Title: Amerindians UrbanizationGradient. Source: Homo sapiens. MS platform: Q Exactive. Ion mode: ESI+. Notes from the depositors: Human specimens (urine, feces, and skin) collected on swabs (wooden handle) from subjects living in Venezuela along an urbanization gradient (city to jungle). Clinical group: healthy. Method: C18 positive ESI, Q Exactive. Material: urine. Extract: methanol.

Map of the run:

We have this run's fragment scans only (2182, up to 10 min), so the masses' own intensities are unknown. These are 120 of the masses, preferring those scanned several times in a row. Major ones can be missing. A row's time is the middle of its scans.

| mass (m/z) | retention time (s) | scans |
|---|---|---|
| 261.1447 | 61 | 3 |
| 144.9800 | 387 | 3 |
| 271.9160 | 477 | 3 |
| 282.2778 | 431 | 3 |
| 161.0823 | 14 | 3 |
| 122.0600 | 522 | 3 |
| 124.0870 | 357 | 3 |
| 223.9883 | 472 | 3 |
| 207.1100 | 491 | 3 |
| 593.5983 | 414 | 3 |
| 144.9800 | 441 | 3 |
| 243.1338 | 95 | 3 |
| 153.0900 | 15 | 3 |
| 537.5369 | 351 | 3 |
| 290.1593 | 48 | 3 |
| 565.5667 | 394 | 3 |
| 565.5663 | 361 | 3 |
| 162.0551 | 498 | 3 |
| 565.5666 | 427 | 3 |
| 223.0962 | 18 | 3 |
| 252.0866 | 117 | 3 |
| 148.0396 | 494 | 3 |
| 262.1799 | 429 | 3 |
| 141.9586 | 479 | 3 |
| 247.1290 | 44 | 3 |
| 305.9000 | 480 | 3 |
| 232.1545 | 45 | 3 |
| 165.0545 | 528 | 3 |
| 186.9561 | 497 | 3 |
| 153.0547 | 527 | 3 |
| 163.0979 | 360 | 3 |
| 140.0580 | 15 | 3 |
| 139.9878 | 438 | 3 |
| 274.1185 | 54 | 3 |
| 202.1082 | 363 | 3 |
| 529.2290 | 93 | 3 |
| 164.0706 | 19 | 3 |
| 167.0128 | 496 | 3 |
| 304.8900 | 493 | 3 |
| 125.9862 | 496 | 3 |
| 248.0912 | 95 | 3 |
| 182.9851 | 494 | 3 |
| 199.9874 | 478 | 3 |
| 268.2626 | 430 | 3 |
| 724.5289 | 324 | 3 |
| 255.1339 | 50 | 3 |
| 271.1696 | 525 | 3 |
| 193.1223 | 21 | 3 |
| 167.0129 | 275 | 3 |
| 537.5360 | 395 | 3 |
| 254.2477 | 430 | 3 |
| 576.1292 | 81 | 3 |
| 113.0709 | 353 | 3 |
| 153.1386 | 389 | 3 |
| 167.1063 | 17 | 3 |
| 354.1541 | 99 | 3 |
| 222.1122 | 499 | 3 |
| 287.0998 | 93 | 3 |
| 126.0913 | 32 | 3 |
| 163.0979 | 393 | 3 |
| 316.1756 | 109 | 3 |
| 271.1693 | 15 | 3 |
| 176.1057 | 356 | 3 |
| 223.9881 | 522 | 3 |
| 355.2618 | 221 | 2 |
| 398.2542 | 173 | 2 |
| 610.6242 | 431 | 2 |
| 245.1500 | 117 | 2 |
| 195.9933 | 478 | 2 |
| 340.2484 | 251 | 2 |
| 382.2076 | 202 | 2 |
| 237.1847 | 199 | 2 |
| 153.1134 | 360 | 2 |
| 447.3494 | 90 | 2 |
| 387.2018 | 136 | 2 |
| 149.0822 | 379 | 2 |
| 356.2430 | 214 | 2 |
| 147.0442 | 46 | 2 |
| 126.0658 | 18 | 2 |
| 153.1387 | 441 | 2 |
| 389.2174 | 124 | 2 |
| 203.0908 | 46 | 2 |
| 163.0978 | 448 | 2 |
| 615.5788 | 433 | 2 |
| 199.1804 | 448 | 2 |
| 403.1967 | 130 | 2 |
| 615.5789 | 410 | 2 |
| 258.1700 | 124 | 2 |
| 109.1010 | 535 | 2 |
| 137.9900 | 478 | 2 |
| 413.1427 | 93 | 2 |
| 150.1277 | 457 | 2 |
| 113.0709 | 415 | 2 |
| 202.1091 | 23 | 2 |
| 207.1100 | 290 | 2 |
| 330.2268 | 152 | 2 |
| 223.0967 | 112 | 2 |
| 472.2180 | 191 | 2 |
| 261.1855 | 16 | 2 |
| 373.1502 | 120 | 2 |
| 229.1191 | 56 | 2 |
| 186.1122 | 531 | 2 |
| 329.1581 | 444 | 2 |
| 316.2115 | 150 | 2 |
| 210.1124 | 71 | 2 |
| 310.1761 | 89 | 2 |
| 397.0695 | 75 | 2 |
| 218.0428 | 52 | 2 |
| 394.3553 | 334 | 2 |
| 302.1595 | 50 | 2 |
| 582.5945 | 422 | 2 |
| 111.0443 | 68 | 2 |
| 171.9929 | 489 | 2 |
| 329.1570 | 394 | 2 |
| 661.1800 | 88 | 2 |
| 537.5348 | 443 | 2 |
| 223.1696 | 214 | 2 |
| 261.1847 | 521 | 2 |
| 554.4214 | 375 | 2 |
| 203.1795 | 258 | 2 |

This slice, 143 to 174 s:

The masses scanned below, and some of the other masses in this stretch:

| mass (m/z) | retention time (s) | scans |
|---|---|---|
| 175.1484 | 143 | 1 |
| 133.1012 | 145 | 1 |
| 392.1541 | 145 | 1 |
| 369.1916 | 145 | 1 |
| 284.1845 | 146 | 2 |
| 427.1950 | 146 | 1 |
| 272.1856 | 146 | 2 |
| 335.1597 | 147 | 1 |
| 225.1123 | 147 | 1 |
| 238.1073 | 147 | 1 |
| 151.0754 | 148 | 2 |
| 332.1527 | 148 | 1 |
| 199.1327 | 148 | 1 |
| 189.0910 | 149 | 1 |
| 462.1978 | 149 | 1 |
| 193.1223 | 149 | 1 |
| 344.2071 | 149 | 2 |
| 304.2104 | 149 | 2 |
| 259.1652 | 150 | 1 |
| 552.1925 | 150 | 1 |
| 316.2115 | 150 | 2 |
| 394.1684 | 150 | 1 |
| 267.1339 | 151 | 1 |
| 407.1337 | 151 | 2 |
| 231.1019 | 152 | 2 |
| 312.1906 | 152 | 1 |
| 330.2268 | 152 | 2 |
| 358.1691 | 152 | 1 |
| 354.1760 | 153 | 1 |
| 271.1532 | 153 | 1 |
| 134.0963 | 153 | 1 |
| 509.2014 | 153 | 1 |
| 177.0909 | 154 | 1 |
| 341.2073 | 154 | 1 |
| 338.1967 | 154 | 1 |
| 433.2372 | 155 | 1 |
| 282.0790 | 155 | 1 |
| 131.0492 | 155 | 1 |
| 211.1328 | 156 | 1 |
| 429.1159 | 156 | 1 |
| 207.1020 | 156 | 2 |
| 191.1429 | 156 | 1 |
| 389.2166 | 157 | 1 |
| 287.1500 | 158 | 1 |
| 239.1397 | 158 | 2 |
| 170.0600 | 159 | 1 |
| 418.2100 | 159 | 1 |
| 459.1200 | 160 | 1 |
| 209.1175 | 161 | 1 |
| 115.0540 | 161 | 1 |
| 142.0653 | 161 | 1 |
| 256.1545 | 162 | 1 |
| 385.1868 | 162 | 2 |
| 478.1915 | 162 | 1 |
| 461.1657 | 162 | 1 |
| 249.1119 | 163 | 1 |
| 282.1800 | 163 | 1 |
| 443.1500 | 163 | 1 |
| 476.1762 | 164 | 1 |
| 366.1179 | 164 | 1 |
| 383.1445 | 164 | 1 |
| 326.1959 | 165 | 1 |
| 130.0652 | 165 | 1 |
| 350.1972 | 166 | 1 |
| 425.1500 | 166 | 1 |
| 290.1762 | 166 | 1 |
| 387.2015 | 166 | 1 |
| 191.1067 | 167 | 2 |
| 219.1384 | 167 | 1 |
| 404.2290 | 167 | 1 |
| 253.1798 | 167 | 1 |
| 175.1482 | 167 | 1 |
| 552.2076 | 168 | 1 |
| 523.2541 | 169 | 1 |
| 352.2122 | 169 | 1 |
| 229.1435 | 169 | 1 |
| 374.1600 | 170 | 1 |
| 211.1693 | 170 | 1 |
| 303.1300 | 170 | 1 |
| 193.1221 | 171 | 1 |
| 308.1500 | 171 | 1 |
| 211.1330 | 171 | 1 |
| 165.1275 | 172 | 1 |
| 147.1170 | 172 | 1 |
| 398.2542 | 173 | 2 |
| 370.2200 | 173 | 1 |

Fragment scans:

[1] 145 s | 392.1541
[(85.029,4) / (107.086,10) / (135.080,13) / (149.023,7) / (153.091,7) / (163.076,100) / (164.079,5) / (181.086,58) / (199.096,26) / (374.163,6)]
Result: Likely formula C16H22O10 ([M+NH4]+, ion C16H26NO10+). (p = 0.98).
Annotated peaks: 107.086 C8H11+; 135.080 C9H11O+; 149.023 C8H5O3+; 153.091 C9H13O2+; 163.076 C10H11O2+; 181.086 C10H13O3+; 199.096 C10H15O4+
Chance of each structure for C16H22O10 [M+NH4]+: CC(=CC1C(C(=O)OC2OC(C(=O)O)C(O)C(O)C2O)C1(C)C)C(=O)O: 13%; none of these: 87%

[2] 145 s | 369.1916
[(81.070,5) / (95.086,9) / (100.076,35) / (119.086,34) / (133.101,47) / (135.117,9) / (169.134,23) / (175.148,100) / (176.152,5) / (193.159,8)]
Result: Tentative composition C19H29O7+. (p = 0.76).
Annotated peaks: 81.070 C6H9+; 95.086 C7H11+; 119.086 C9H11+; 133.101 C10H13+; 135.117 C10H15+; 175.148 C13H19+; 193.159 C13H21O+

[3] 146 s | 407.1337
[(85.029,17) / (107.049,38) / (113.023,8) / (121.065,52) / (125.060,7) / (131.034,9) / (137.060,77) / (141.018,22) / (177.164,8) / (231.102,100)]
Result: Tentatively dihydroresveratrol-3-O-glucuronide, O=C(O)C1OC(Oc2cc(O)cc(CCc3ccc(O)cc3)c2)C(O)C(O)C1O or a related isomer (C20H22O9, [M+H]+). (p = 0.51). Likely class: Stilbenes.
Annotated peaks: 85.029 C4H5O2+; 107.049 C7H7O+; 113.023 C5H5O3+; 121.065 C8H9O+; 125.060 C7H9O2+; 131.034 C5H7O4+; 137.060 C8H9O2+; 141.018 C6H5O4+; 231.102 C14H15O3+
Chance of each structure for C20H22O9 [M+H]+: dihydroresveratrol-3-O-glucuronide, O=C(O)C1OC(Oc2cc(O)cc(CCc3ccc(O)cc3)c2)C(O)C(O)C1O: 15%; O=C(O)C1OC(Oc2cc(O)cc(CCc3ccccc3O)c2)C(O)C(O)C1O: 4%; O=C(O)C1OC(Oc2cccc(CCc3cc(O)cc(O)c3)c2)C(O)C(O)C1O: 4%; none of these: 77%

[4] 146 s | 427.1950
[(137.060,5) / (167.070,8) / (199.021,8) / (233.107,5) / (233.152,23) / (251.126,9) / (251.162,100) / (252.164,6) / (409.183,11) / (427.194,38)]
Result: Likely formula C19H32O9 ([M+Na]+, ion C19H32NaO9+). (p = 0.92).
Annotated peaks: 137.060 C8H9O2+; 167.070 C9H11O3+; 199.021 C6H8NaO6+; 233.152 C13H22NaO2+; 251.126 C12H20NaO4+; 251.162 C13H24NaO3+; 409.183 C19H30NaO8+ (H2O lost); 427.194 C19H32NaO9+ precursor

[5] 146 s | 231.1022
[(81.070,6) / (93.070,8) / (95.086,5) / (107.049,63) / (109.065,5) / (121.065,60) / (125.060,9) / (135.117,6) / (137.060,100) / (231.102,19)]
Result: Formula C14H14O3, ion [M+H]+. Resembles Dihydroresveratrol (Oc1ccc(CCc2cc(O)cc(O)c2)cc1) but not peak for peak; possibly an isomer. Belongs to Stilbenes.
Annotated peaks: 81.070 C6H9+; 93.070 C7H9+; 107.049 C7H7O+; 109.065 C7H9O+; 121.065 C8H9O+; 125.060 C7H9O2+; 137.060 C8H9O2+ (C6H6O lost); 231.102 C14H15O3+ precursor

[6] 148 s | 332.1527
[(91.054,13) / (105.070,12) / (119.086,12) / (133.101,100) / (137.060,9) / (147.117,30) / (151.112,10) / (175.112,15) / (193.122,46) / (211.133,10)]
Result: Composition C15H26NO5S+; not identified further. (p = 0.99).
Annotated peaks: 91.054 C7H7+; 105.070 C8H9+; 119.086 C9H11+; 133.101 C10H13+; 137.060 C8H9O2+; 147.117 C11H15+; 151.112 C10H15O+; 175.112 C12H15O+; 193.122 C12H17O2+; 211.133 C12H19O3+

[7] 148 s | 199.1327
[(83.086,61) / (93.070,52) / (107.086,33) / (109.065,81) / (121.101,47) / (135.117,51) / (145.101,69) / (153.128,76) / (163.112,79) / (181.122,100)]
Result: Composition C11H19O3+; not identified further. (p = 1.00).
Annotated peaks: 83.086 C6H11+; 93.070 C7H9+; 107.086 C8H11+ (C3H8O3 lost); 109.065 C7H9O+ (C4H10O2 lost); 121.101 C9H13+ (C2H6O3 lost); 135.117 C10H15+ (CH2O2 + H2O lost); 145.101 C11H13+ (3 H2O lost); 153.128 C10H17O+ (CH2O2 lost); 163.112 C11H15O+ (2 H2O lost); 181.122 C11H17O2+ (H2O lost)

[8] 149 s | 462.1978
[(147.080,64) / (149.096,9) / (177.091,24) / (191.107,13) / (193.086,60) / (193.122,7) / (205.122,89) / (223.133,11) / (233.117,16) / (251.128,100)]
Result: Likely formula C20H28O11 ([M+NH4]+, ion C20H32NO11+). (p = 0.97).
Annotated peaks: 147.080 C10H11O+; 149.096 C10H13O+; 177.091 C11H13O2+; 191.107 C12H15O2+; 193.086 C11H13O3+; 193.122 C12H17O2+; 205.122 C13H17O2+; 223.133 C13H19O3+; 233.117 C14H17O3+; 251.128 C14H19O4+

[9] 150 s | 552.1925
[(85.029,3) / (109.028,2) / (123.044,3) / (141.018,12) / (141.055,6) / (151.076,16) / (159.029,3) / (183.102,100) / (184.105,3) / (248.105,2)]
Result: Tentative composition C22H34NO15+. (p = 0.80).
Annotated peaks: 141.018 C6H5O4+; 141.055 C7H9O3+; 151.076 C9H11O2+; 183.102 C10H15O3+

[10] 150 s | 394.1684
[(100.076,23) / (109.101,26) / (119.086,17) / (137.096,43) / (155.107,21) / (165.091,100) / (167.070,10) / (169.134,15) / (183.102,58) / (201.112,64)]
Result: Composition C16H28NO10+; not identified further. (p = 0.99).
Annotated peaks: 109.101 C8H13+; 119.086 C9H11+; 137.096 C9H13O+; 155.107 C9H15O2+; 165.091 C10H13O2+; 167.070 C9H11O3+; 183.102 C10H15O3+; 201.112 C10H17O4+

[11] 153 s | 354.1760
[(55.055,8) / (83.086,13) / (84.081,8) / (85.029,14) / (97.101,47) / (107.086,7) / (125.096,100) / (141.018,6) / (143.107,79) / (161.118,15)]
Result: Likely formula C14H24O9 ([M+NH4]+, ion C14H28NO9+). (p = 0.99).
Annotated peaks: 55.055 C4H7+; 83.086 C6H11+; 85.029 C4H5O2+; 97.101 C7H13+; 107.086 C8H11+; 125.096 C8H13O+; 141.018 C6H5O4+; 143.107 C8H15O2+; 161.118 C8H17O3+

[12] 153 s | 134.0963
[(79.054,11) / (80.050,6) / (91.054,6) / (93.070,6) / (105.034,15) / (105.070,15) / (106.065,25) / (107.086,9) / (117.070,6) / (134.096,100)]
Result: Composition C9H12N+; not identified further. Possibly formed in the source. (p = 1.00).
Annotated peaks: 79.054 C6H7+ (C3H5N lost); 80.050 C5H6N+ (C4H6 lost); 91.054 C7H7+ (C2H5N lost); 93.070 C7H9+ (C2H3N lost); 105.070 C8H9+ (CH3N lost); 106.065 C7H8N+ (C2H4 lost); 107.086 C8H11+ (HCN lost); 117.070 C9H9+ (NH3 lost); 134.096 C9H12N+ precursor

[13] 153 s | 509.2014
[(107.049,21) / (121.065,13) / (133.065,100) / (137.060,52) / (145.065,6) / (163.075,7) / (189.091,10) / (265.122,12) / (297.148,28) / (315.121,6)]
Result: Likely formula C25H32O11 ([M+H]+, ion C25H33O11+). (p = 0.96).
Annotated peaks: 107.049 C7H7O+; 121.065 C8H9O+; 133.065 C9H9O+; 137.060 C8H9O2+; 145.065 C10H9O+; 163.075 C10H11O2+; 189.091 C12H13O2+; 265.122 C18H17O2+; 297.148 C19H21O3+; 315.121 C18H19O5+

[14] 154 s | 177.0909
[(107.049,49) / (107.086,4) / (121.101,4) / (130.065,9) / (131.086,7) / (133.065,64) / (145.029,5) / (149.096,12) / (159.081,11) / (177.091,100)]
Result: Composition C11H13O2+; not identified further. (p = 1.00).
Annotated peaks: 107.049 C7H7O+ (C4H6O lost); 107.086 C8H11+ (C3H2O2 lost); 121.101 C9H13+ (C2O2 lost); 131.086 C10H11+ (CH2O2 lost); 133.065 C9H9O+ (C2H4O lost); 149.096 C10H13O+ (CO lost); 159.081 C11H11O+ (H2O lost); 177.091 C11H13O2+ precursor
Chance of each structure for C11H14O3 [M+H-H2O]+: 5-(4-hydroxyphenyl) valeric acid, O=C(O)CCCCc1ccc(O)cc1: 13%; 5-(3-hydroxyphenyl)pentanoic Acid, O=C(O)CCCCc1cccc(O)c1: 12%; none of these: 75%

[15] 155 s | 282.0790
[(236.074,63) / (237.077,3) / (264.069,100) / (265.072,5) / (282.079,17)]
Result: Tentative composition C13H16NO4S+. (p = 0.73).
Annotated peaks: 236.074 C12H14NO2S+ (CH2O2 lost); 264.069 C13H14NO3S+ (H2O lost); 282.079 C13H16NO4S+ precursor

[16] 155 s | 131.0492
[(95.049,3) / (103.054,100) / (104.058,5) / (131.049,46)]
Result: Composition C9H7O+; not identified further. (p = 1.00).
Annotated peaks: 103.054 C8H7+ (CO lost); 131.049 C9H7O+ precursor

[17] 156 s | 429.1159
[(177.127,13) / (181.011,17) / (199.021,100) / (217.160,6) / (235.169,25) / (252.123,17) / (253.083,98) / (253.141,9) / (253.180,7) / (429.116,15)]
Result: Elutes with scan 3, and together they fit one molecule, C20H22O9, as [M+H]+ there and [M+Na]+ here. That would make the ion C20H22NaO9+.
Annotated peaks: 177.127 C12H17O+; 181.011 C6H6NaO5+; 199.021 C6H8NaO6+; 253.083 C14H14NaO3+; 429.116 C20H22NaO9+ precursor

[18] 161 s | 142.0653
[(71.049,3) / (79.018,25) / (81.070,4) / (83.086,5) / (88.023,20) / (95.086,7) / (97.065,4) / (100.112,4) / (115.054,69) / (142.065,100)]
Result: Composition C10H8N+; not identified further. Possibly formed in the source. (p = 0.98).
Annotated peaks: 115.054 C9H7+ (HCN lost); 142.065 C10H8N+ precursor

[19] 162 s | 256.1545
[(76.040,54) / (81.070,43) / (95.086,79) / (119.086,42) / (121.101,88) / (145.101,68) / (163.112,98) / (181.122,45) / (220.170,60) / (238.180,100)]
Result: Composition C13H22NO4+; not identified further. (p = 1.00). Likely class: Carboxylic acids and derivatives.
Annotated peaks: 76.040 C2H6NO2+; 81.070 C6H9+; 95.086 C7H11+; 119.086 C9H11+; 121.101 C9H13+; 145.101 C11H13+; 163.112 C11H15O+ (C2H7NO3 lost); 181.122 C11H17O2+ (C2H5NO2 lost)

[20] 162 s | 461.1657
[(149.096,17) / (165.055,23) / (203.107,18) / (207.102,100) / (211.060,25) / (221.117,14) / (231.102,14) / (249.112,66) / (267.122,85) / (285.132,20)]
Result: Likely formula C20H28O12 ([M+H]+, ion C20H29O12+). (p = 0.94).
Annotated peaks: 149.096 C10H13O+; 165.055 C9H9O3+; 203.107 C13H15O2+; 207.102 C12H15O3+; 211.060 C10H11O5+; 221.117 C13H17O3+; 231.102 C14H15O3+; 249.112 C14H17O4+; 267.122 C14H19O5+; 285.132 C14H21O6+

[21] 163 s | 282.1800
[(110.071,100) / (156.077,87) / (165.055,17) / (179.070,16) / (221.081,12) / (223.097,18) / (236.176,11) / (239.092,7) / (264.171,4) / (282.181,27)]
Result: [M+H]+ of C14H23N3O3; probably 3-(1H-imidazol-5-yl)-2-(octanoylamino)propanoic acid, CCCCCCCC(=O)NC(Cc1cnc[nH]1)C(=O)O or a near isomer. (p = 0.86). Likely class: Carboxylic acids and derivatives.
Annotated peaks: 110.071 C5H8N3+; 156.077 C6H10N3O2+; 165.055 C9H9O3+; 179.070 C10H11O3+; 236.176 C13H22N3O+ (CH2O2 lost); 264.171 C14H22N3O2+ (H2O lost); 282.181 C14H24N3O3+ precursor
Chance of each structure for C14H23N3O3 [M+H]+: 3-(1H-imidazol-5-yl)-2-(octanoylamino)propanoic acid, CCCCCCCC(=O)NC(Cc1cnc[nH]1)C(=O)O: 17%; none of these: 83%

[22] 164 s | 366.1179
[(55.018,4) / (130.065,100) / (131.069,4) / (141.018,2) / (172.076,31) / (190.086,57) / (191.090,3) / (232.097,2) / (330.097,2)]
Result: Likely formula C17H19NO8 ([M+H]+, ion C17H20NO8+). (p = 1.00).
Annotated peaks: 130.065 C9H8N+; 172.076 C11H10NO+; 190.086 C11H12NO2+
Chance of each structure for C17H19NO8 [M+H]+: O=C(O)CCc1cn(C2OC(C(=O)O)C(O)C(O)C2O)c2ccccc12 (in silico): 12%; none of these: 88%

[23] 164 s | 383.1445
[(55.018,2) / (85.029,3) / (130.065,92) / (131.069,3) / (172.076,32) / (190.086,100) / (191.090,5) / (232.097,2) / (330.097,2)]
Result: Elutes with scan 22, and the two masses fit one molecule, C17H19NO8, as [M+H]+ there and [M+NH4]+ here. So this ion is probably C17H23N2O8+.
Annotated peaks: 130.065 C9H8N+; 172.076 C11H10NO+; 190.086 C11H12NO2+
Chance of each structure for C17H19NO8 [M+NH4]+: O=C(O)CCc1cn(C2OC(C(=O)O)C(O)C(O)C2O)c2ccccc12 (in silico): 14%; none of these: 86%

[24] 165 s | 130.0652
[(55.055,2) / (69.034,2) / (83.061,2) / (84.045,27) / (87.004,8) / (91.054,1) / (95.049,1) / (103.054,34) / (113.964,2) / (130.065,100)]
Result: Composition C9H8N+; not identified further. This scan alone may not settle the call.

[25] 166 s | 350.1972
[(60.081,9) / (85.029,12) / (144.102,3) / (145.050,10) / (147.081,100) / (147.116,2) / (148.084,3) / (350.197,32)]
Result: Tentative formulas, best first: C19H28NO5+ 0.67. If C19H28NO5+: assigned product ions: 147.081 C10H11O+, 145.050 C6H9O4+, 85.029 C4H5O2+, 60.081 C3H10N+.

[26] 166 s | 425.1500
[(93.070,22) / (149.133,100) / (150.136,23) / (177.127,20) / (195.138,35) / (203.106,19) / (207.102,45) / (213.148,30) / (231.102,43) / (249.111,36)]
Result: Tentative formulas, best first: C26H21N2O4+ 0.12; C25H26ClO4+ 0.09. Fragments with one fitting formula: 149.133 C11H17+, 93.070 C7H9+.

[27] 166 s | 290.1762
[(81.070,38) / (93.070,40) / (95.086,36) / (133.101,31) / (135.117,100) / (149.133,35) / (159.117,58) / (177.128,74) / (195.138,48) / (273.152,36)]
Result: Tentative composition C17H24NO3+. This spectrum alone may not be enough to confirm it. (p = 0.53).
Annotated peaks: 81.070 C6H9+; 93.070 C7H9+; 95.086 C7H11+; 133.101 C10H13+; 135.117 C10H15+; 149.133 C11H17+; 159.117 C12H15+; 177.128 C12H17O+; 195.138 C12H19O2+ (C5H5NO lost)

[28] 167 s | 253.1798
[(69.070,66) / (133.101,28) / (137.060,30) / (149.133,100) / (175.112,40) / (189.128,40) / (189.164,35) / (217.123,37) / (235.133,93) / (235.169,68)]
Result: Likely formula C15H24O3 ([M+H]+, ion C15H25O3+). (p = 0.80).
Annotated peaks: 69.070 C5H9+; 133.101 C10H13+; 137.060 C8H9O2+; 149.133 C11H17+; 175.112 C12H15O+; 189.128 C13H17O+; 189.164 C14H21+ (CH2O2 + H2O lost); 235.169 C15H23O2+ (H2O lost)

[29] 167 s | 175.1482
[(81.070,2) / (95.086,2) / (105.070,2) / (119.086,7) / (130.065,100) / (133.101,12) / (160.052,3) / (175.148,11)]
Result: Tentative composition C13H19+. This scan alone may not settle the call. Much of the strong signal is not assigned to this ion.

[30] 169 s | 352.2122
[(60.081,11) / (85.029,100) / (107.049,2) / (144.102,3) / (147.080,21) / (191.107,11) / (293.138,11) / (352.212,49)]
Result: Likely formula C19H29NO5 ([M+H]+, ion C19H30NO5+). (p = 0.84). Likely class: Fatty Acyls.
Annotated peaks: 60.081 C3H10N+; 85.029 C4H5O2+; 147.080 C10H11O+; 191.107 C12H15O2+; 293.138 C16H21O5+ (C3H9N lost); 352.212 C19H30NO5+ precursor

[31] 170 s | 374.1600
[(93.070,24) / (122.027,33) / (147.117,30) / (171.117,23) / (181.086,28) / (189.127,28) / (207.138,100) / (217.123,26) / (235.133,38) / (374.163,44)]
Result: Fragments with one fitting formula: 171.117 C13H15+, 147.117 C11H15+, 93.070 C7H9+.

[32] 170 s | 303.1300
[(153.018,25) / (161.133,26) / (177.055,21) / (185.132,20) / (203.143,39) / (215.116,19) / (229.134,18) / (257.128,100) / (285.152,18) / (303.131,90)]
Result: Not annotated.

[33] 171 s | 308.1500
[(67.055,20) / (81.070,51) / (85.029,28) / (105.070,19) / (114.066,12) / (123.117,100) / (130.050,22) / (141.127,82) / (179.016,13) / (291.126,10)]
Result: Tentative formulas, best first: C16H22NO5+ 0.77. If C16H22NO5+: assigned ions: 141.127 C9H17O+, 123.117 C9H15+, 105.070 C8H9+, 85.029 C4H5O2+, 81.070 C6H9+, 67.055 C5H7+. Mass differences fit C8H13NO5 to 105.070.

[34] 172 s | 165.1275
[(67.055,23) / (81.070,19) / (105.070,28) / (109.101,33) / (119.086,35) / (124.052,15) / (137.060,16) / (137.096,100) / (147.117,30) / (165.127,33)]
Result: Tentative formulas, best first: C11H17O+ 0.95. If C11H17O+: assigned ions: 147.117 C11H15+, 137.096 C9H13O+, 119.086 C9H11+, 109.101 C8H13+, 105.070 C8H9+, 81.070 C6H9+, 67.055 C5H7+. Mass differences fit H2O to 147.117, C2H4 to 137.096, C2H6O to 119.086.

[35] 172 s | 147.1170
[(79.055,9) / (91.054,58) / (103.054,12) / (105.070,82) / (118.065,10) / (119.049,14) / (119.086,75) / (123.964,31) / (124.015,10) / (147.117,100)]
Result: Mass differences fit C2H4 to 119.086, C3H6 to 105.070, C4H8 to 91.054, C5H8 to 79.055. Fragments with one fitting formula: 119.086 C9H11+, 105.070 C8H9+, 103.054 C8H7+, 91.054 C7H7+, 79.055 C6H7+. Possible markers: 91.054 (benzyl or tropylium).

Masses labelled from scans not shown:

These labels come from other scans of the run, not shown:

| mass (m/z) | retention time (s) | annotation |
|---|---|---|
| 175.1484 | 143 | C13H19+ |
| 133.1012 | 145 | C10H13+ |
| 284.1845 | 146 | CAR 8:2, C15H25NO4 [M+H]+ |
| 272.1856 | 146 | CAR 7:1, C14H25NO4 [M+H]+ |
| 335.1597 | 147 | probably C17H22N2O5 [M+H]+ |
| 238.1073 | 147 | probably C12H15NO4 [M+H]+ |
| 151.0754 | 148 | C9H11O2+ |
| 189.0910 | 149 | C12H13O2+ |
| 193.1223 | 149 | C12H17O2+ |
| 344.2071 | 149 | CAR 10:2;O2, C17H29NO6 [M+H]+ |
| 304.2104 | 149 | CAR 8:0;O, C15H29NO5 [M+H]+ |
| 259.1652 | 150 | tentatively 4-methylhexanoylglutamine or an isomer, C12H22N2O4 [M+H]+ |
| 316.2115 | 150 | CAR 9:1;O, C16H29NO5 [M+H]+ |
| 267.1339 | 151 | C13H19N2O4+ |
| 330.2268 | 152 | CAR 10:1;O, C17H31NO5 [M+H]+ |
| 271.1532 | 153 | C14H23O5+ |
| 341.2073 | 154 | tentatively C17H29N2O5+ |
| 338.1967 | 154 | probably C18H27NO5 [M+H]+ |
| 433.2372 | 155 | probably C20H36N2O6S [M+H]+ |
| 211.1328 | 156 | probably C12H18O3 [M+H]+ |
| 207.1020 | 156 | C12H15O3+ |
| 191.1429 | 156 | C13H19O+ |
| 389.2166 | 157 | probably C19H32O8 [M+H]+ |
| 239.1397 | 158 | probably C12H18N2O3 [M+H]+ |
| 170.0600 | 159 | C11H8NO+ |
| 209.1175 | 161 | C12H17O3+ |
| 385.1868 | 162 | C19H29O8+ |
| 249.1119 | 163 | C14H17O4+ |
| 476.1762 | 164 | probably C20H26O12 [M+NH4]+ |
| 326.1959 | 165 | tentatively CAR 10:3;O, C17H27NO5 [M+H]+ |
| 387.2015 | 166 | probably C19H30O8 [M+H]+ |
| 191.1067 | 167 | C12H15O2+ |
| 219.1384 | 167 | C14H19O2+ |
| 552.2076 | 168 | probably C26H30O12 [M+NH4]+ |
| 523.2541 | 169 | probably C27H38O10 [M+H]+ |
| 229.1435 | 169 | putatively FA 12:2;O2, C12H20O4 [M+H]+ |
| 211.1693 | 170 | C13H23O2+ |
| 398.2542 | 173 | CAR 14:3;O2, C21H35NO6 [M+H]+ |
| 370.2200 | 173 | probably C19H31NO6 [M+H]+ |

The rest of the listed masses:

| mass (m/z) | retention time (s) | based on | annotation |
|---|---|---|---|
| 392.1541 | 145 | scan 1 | probably C16H22O10 [M+NH4]+ |
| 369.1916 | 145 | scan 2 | tentatively C19H29O7+ |
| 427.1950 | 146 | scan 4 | probably C19H32O9 [M+Na]+ |
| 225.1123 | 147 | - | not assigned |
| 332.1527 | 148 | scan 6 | C15H26NO5S+ |
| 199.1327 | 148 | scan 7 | C11H19O3+ |
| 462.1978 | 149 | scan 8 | probably C20H28O11 [M+NH4]+ |
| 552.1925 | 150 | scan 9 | tentatively C22H34NO15+ |
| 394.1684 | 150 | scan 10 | C16H28NO10+ |
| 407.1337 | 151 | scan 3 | tentatively dihydroresveratrol-3-O-glucuronide or an isomer, C20H22O9 [M+H]+ |
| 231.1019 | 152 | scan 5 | tentatively Dihydroresveratrol or an isomer, C14H14O3 [M+H]+ |
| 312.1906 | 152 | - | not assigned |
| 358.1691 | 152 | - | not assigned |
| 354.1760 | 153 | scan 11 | probably C14H24O9 [M+NH4]+ |
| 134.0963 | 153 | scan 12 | C9H12N+ |
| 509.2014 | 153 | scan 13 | probably C25H32O11 [M+H]+ |
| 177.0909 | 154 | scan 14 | C11H13O2+ |
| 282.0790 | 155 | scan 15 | tentatively C13H16NO4S+ |
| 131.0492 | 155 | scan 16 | C9H7O+ |
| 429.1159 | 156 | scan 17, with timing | probably [M+Na]+ of the molecule that gives 407.1337 (tentatively dihydroresveratrol-3-O-glucuronide or an isomer) |
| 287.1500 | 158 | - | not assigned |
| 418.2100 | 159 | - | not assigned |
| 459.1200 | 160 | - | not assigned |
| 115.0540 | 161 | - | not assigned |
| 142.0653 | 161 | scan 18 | probably C10H8N+ |
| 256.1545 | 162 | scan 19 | C13H22NO4+ |
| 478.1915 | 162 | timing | probably [M+NH4]+ of the molecule that gives 461.1657 (C20H28O12) |
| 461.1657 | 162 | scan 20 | probably C20H28O12 [M+H]+ |
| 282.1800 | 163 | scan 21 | likely 3-(1H-imidazol-5-yl)-2-(octanoylamino)propanoic acid or an isomer, C14H23N3O3 [M+H]+ |
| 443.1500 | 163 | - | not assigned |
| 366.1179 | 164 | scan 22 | probably C17H19NO8 [M+H]+ |
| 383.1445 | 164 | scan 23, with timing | probably [M+NH4]+ of the molecule that gives 366.1179 (C17H19NO8) |
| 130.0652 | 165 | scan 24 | probably C9H8N+ |
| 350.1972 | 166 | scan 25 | not assigned |
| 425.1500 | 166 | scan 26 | not assigned |
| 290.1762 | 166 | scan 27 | tentatively C17H24NO3+ |
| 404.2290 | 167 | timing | probably [M+NH4]+ of the molecule that gives 387.2015 (C19H30O8) |
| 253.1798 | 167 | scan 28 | probably C15H24O3 [M+H]+ |
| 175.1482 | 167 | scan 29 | tentatively C13H19+ (the spectrum may be mixed) |
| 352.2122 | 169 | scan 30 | probably C19H29NO5 [M+H]+ |
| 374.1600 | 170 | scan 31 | not assigned |
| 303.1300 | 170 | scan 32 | not assigned |
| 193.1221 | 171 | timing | probably [M+H-2H2O]+ of the molecule that gives 229.1435 (putatively FA 12:2;O2) |
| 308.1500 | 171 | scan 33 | not assigned |
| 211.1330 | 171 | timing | probably [M+H-H2O]+ of the molecule that gives 229.1435 (putatively FA 12:2;O2) |
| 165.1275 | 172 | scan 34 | not assigned |
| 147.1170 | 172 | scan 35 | not assigned |

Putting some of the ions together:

- At 151 s, 2 masses probably come from one molecule, tentatively dihydroresveratrol-3-O-glucuronide or an isomer (C20H22O9): 407.1337 [M+H]+ and 429.1159 [M+Na]+.
- At 162 s, 2 masses probably come from one molecule, C20H28O12: 461.1657 [M+H]+ and 478.1915 [M+NH4]+.
- At 164 s, 2 masses probably come from one molecule, C17H19NO8: 366.1179 [M+H]+ and 383.1445 [M+NH4]+.
- At 166 s, 2 masses probably come from one molecule, C19H30O8: 387.2015 [M+H]+ and 404.2290 [M+NH4]+.
- At 169 s, 3 masses probably come from one molecule, putatively FA 12:2;O2 (C12H20O4): 229.1435 [M+H]+, 211.1330 [M+H-H2O]+ and 193.1221 [M+H-2H2O]+.